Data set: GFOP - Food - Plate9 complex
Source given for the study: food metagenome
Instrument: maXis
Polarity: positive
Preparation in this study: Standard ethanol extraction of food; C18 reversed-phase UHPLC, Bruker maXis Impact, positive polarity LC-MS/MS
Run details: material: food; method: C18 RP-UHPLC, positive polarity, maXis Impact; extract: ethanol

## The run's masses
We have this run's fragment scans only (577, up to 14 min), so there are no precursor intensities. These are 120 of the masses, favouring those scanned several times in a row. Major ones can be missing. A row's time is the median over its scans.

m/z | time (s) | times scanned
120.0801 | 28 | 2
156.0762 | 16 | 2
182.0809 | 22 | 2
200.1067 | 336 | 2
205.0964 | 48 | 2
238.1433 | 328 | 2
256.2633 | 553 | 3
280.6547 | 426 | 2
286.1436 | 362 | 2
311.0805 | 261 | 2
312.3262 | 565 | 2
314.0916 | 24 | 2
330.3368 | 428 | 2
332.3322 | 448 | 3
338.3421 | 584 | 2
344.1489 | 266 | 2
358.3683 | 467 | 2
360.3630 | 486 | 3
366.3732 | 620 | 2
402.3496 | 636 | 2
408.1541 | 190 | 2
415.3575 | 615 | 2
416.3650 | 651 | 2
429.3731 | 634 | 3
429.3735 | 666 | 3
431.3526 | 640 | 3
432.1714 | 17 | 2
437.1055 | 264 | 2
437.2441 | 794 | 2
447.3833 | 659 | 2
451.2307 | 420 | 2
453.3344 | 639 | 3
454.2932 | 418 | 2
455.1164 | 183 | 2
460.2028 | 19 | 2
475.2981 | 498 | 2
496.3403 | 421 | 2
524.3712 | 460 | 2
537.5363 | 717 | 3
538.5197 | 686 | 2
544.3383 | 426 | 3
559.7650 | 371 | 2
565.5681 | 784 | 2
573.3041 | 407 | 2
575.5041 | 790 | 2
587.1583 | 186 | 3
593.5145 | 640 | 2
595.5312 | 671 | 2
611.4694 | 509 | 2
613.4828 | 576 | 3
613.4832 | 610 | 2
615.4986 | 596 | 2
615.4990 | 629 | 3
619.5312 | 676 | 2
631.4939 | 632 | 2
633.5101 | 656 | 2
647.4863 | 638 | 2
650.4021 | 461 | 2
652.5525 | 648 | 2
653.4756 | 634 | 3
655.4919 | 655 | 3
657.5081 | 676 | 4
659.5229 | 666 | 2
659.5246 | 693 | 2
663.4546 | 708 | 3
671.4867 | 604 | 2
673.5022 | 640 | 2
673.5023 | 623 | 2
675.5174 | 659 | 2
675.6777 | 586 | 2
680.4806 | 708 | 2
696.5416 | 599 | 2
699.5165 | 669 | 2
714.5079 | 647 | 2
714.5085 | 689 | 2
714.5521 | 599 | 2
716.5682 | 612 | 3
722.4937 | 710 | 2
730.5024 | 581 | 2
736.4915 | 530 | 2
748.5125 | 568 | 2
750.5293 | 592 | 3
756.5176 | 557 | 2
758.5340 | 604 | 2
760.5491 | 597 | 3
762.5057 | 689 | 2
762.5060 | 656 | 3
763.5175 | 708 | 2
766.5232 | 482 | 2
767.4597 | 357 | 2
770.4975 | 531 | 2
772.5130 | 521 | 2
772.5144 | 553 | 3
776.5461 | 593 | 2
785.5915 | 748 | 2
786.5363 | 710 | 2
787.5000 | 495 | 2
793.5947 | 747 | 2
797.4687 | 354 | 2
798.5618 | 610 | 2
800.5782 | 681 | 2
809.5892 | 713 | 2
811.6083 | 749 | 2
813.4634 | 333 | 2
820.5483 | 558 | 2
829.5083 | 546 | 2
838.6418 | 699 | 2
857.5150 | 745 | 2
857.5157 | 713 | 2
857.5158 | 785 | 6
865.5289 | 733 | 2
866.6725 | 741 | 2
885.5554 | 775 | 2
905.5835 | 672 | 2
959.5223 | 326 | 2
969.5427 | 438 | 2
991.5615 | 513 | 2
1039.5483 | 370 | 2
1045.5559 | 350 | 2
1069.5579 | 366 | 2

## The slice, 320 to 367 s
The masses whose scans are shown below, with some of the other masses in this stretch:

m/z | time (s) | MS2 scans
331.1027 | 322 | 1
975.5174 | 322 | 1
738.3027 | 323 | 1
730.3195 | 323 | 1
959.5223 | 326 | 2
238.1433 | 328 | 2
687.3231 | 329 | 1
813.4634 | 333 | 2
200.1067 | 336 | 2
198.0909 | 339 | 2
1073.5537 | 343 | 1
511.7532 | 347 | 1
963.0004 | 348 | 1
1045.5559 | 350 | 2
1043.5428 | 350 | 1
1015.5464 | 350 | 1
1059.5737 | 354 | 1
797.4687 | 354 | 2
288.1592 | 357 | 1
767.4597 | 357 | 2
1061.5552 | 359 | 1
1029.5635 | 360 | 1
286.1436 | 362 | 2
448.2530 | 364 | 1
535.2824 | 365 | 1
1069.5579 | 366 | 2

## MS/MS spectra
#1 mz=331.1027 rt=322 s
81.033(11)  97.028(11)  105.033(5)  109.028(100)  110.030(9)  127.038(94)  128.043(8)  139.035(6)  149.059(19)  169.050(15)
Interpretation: The ion is C14H19O9+. Confidence 1.00.
Chance of each structure for C14H20O10 [M+H-H2O]+: CC(=O)OCC1OC(O)C(OC(C)=O)C(OC(C)=O)C1OC(C)=O: 0.18; other: 0.82
Assigned peaks: 81.033: C5H5O+; 97.028: C5H5O2+; 105.033: C7H5O+; 109.028: C6H5O2+; 127.038: C6H7O3+; 149.059: C9H9O2+

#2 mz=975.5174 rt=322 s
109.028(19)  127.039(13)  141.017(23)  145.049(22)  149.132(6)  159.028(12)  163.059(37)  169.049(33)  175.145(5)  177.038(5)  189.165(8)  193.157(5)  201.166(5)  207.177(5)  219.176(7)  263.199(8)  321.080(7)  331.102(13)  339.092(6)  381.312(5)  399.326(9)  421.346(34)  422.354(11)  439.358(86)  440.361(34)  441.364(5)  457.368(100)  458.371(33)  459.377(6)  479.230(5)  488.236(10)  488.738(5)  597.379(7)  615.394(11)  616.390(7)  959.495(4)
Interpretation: Ion C48H79O20+, likely [M+H]+ of C48H78O20; structure open. Confidence 0.96.
Assigned peaks: 109.028: C6H5O2+; 127.039: C6H7O3+; 141.017: C6H5O4+; 145.049: C6H9O4+; 149.132: C11H17+; 159.028: C6H7O5+; 163.059: C6H11O5+; 169.049: C8H9O4+; 177.038: C6H9O6+; 193.157: C13H21O+; 263.199: C17H27O2+; 321.080: C12H17O10+; 331.102: C14H19O9+; 339.092: C12H19O11+; 381.312: C27H41O+; 421.346: C30H45O+; 422.354: C30H46O+•; 439.358: C30H47O2+; 479.230: C18H39O14+; 615.394: C29H59O13+

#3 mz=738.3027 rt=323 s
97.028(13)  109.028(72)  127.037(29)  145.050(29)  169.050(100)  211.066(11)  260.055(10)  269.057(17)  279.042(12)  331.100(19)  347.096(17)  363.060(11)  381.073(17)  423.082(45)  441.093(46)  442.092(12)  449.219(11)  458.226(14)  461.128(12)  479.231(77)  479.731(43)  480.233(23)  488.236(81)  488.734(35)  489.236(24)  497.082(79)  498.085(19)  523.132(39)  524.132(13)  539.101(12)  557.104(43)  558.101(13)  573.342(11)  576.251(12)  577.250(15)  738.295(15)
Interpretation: Low-mass fragments fit 109.028 C6H5O2+.

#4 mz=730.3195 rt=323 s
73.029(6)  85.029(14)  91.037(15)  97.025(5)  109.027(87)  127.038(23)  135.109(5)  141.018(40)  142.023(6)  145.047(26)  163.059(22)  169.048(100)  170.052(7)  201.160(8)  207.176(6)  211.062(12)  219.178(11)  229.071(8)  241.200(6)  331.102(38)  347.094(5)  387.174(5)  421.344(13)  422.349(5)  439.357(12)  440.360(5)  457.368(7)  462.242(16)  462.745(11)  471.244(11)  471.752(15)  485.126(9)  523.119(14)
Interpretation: Low-mass fragments fit 141.018 C6H5O4+, 85.029 C4H5O2+, 73.029 C3H5O2+.

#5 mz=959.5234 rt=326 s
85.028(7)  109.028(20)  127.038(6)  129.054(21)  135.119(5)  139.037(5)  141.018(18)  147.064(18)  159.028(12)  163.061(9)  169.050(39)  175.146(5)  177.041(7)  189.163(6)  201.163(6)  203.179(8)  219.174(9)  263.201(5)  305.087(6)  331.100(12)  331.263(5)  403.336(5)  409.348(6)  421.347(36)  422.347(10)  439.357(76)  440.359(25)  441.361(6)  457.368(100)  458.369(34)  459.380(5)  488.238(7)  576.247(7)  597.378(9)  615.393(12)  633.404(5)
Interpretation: The ion is C48H79O19+. Confidence 0.92.
Assigned peaks: 85.028: C4H5O2+; 109.028: C6H5O2+; 127.038: C6H7O3+; 129.054: C6H9O3+; 141.018: C6H5O4+; 147.064: C6H11O4+; 159.028: C6H7O5+; 189.163: C14H21+; 201.163: C15H21+; 203.179: C15H23+; 219.174: C15H23O+; 331.100: C14H19O9+; 331.263: C22H35O2+; 403.336: C30H43+; 421.347: C30H45O+; 439.357: C30H47O2+; 459.380: C30H51O3+; 615.393: C29H59O13+; 633.404: C29H61O14+

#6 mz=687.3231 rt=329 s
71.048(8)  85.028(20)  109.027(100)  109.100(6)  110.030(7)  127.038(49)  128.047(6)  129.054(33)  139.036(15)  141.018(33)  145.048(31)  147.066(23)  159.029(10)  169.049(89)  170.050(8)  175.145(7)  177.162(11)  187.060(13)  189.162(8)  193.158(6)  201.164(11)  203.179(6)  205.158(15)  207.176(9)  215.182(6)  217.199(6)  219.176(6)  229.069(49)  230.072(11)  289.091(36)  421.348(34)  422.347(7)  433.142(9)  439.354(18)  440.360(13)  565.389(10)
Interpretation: Low-mass fragments fit 141.018 C6H5O4+, 109.100 C8H13+, 85.028 C4H5O2+.

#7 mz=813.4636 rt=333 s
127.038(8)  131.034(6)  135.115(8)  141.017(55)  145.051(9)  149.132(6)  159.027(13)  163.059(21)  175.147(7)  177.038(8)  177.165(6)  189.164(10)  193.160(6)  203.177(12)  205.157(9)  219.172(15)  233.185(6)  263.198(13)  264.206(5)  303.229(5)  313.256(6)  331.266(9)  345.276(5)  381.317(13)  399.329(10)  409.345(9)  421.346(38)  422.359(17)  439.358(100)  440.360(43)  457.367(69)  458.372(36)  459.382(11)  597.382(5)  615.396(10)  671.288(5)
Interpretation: The ion is C42H69O15+. Confidence 0.96.
Assigned peaks: 127.038: C6H7O3+; 131.034: C5H7O4+; 141.017: C6H5O4+; 149.132: C11H17+; 163.059: C6H11O5+; 175.147: C13H19+; 177.038: C6H9O6+; 189.164: C14H21+; 205.157: C14H21O+; 219.172: C15H23O+; 263.198: C17H27O2+; 303.229: C20H31O2+; 345.276: C23H37O2+; 409.345: C29H45O+; 421.346: C30H45O+; 457.367: C30H49O3+; 458.372: C30H50O3+•; 459.382: C30H51O3+; 597.382: C29H57O12+; 671.288: C32H47O15+

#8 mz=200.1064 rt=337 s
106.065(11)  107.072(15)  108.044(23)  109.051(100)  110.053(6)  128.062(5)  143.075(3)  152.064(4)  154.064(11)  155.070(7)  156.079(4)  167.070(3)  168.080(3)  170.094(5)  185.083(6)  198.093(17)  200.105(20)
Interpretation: Ion C13H14NO+, likely [M+H]+ of C13H13NO; structure open. Confidence 0.96.
Assigned peaks: 106.065: C7H8N+ loss of C6H6O; 107.072: C7H9N+•; 108.044: C6H6NO+ loss of C7H8; 109.051: C6H7NO+•; 154.064: C11H8N+ loss of C2H6O; 200.105: precursor

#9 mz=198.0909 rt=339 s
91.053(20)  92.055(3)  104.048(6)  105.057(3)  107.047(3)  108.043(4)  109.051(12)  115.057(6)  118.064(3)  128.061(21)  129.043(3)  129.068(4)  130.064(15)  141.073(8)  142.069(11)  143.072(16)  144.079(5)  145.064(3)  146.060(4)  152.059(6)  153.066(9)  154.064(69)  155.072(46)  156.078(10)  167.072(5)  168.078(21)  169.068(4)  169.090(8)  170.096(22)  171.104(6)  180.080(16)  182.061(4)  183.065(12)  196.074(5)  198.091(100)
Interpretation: The ion is C13H12NO+. Confidence 0.99.
Assigned peaks: 91.053: C7H7+; 104.048: C7H6N+ loss of C6H6O; 109.051: C6H7NO+•; 118.064: C8H8N+ loss of C5H4O; 128.061: C10H8+•; 130.064: C9H8N+ loss of C4H4O; 143.072: C10H9N+•; 145.064: C10H9O+ loss of C3H3N; 146.060: C9H8NO+ loss of C4H4; 154.064: C11H8N+ loss of C2H4O; 155.072: C11H9N+•; 170.096: C12H12N+ loss of CO; 180.080: C13H10N+ loss of H2O; 198.091: precursor

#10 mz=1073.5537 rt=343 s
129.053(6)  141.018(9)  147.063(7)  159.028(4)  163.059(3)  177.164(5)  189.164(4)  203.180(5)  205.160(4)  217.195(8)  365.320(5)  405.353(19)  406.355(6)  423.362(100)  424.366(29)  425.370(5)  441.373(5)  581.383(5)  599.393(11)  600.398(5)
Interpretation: Ion C53H85O22+, likely [M+H]+ of C53H84O22; structure open. Confidence 0.82.
Assigned peaks: 129.053: C6H9O3+; 141.018: C6H5O4+; 159.028: C6H7O5+; 203.180: C15H23+; 365.320: C27H41+; 423.362: C30H47O+; 599.393: C36H55O7+

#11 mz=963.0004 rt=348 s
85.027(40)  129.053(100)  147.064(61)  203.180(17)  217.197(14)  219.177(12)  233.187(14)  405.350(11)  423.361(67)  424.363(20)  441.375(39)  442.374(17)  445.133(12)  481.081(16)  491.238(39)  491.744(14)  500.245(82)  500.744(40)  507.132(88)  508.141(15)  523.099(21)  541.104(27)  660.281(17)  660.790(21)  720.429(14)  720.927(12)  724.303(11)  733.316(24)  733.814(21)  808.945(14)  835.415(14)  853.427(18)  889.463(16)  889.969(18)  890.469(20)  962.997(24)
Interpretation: Low-mass fragments fit 85.027 C4H5O2+.

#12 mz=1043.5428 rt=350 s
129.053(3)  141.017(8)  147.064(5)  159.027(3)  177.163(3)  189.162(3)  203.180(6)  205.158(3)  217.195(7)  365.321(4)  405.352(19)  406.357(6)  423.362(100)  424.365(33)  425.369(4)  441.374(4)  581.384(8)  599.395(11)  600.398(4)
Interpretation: Ion C52H83O21+, likely [M+H]+ of C52H82O21; structure open. Confidence 0.75.
Assigned peaks: 141.017: C6H5O4+; 147.064: C6H11O4+; 217.195: C16H25+; 365.321: C27H41+; 405.352: C30H45+; 423.362: C30H47O+; 599.395: C29H59O12+

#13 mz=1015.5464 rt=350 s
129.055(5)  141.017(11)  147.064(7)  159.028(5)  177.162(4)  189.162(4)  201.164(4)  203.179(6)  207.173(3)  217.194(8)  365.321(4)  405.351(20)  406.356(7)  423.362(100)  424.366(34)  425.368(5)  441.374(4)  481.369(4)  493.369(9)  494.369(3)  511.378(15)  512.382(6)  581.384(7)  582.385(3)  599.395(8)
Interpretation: Ion C51H83O20+, likely [M+H]+ of C51H82O20; structure open. Confidence 0.90.
Assigned peaks: 129.055: C6H9O3+; 141.017: C6H5O4+; 147.064: C6H11O4+; 159.028: C6H7O5+; 201.164: C15H21+; 203.179: C15H23+; 217.194: C16H25+; 365.321: C27H41+; 405.351: C30H45+; 423.362: C30H47O+; 481.369: C25H53O8+; 493.369: C26H53O8+; 511.378: C33H51O4+

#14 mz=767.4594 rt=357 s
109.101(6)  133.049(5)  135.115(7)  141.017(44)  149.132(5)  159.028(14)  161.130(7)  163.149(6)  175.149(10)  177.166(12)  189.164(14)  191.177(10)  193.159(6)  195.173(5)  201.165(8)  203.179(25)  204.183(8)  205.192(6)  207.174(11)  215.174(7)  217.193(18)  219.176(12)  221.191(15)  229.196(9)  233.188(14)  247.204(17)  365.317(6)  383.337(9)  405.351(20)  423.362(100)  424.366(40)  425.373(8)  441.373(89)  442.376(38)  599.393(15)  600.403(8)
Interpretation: Likely Soyasaponin IV, CC1(C)CC(O)C2(C)CCC3(C)C(=CCC4C5(C)CCC(OC6OC(C(=O)O)C(O)C(O)C6OC6OCC(O)C(O)C6O)C(C)(CO)C5CCC43C)C2C1 or a close isomer (C41H66O13, [M+H]+). Confidence 0.85.
Chance of each structure for C41H66O13 [M+H]+: Soyasaponin IV, CC1(C)CC(O)C2(C)CCC3(C)C(=CCC4C5(C)CCC(OC6OC(C(=O)O)C(O)C(O)C6OC6OCC(O)C(O)C6O)C(C)(CO)C5CCC43C)C2C1: 0.31; CC1(C)CC(O)C2(C)CCC3(C)C(=CCC4C5(C)CCC(OC6OC(C(=O)O)C(O)C(O)C6OC6OC(CO)C(O)C6O)C(C)(CO)C5CCC43C)C2C1: 0.05; other: 0.64
Assigned peaks: 109.101: C8H13+; 133.049: C5H9O4+; 141.017: C6H5O4+; 149.132: C11H17+; 159.028: C6H7O5+; 195.173: C13H23O+; 203.179: C15H23+; 207.174: C14H23O+; 217.193: C16H25+; 233.188: C16H25O+; 247.204: C17H27O+; 365.317: C27H41+; 405.351: C30H45+; 423.362: C30H47O+; 425.373: C30H49O+; 441.373: C30H49O2+; 599.393: C36H55O7+

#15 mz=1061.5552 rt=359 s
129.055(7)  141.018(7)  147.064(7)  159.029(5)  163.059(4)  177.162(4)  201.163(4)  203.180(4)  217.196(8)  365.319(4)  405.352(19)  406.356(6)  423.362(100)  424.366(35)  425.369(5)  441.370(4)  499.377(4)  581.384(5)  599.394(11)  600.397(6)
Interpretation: Ion C52H85O22+, likely [M+H]+ of C52H84O22; structure open. Confidence 0.84.
Assigned peaks: 129.055: C6H9O3+; 141.018: C6H5O4+; 147.064: C6H11O4+; 159.029: C6H7O5+; 163.059: C6H11O5+; 365.319: C27H41+; 405.352: C30H45+; 423.362: C30H47O+; 499.377: C32H51O4+

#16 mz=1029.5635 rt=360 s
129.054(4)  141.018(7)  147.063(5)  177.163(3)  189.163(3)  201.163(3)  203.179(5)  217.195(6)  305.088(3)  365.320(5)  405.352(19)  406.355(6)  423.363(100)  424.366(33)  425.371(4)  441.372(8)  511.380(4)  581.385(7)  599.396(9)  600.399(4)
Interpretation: Ion C52H85O20+, likely [M+H]+ of C52H84O20; structure open.

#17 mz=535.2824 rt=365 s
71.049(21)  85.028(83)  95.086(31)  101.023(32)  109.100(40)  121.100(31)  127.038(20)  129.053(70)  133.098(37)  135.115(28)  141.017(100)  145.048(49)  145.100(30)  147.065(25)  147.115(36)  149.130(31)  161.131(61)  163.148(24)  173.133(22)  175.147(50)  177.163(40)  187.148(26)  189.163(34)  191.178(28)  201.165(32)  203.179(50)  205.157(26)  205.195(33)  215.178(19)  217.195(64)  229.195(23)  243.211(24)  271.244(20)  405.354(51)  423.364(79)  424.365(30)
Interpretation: Low-mass fragments fit 163.148 C12H19+, 161.131 C12H17+, 145.100 C11H13+, 121.100 C9H13+, 109.100 C8H13+, 101.023 C4H5O3+, 95.086 C7H11+, 85.028 C4H5O2+, 71.049 C4H7O+.

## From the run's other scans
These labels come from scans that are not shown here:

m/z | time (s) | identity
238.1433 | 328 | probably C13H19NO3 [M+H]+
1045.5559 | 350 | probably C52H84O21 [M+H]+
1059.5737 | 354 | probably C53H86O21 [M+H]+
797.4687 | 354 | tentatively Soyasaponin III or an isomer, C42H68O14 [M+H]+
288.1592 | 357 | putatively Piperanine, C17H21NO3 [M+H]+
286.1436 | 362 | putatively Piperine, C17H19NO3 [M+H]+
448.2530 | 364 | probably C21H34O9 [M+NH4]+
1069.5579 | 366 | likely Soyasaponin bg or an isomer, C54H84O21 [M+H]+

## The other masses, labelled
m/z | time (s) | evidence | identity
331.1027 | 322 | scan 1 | C14H19O9+
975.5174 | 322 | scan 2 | probably C48H78O20 [M+H]+
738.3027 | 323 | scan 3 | unassigned
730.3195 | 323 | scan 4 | unassigned
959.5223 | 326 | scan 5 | C48H79O19+
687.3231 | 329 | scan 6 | unassigned
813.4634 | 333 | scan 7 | C42H69O15+
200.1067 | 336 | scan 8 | probably C13H13NO [M+H]+
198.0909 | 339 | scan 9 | C13H12NO+
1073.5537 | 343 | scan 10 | probably C53H84O22 [M+H]+
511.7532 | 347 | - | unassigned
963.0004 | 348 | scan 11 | unassigned
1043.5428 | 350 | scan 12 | probably C52H82O21 [M+H]+
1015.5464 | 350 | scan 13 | probably C51H82O20 [M+H]+
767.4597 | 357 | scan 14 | likely Soyasaponin IV or an isomer, C41H66O13 [M+H]+
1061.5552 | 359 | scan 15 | probably C52H84O22 [M+H]+
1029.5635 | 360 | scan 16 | probably C52H84O20 [M+H]+
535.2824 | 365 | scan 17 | unassigned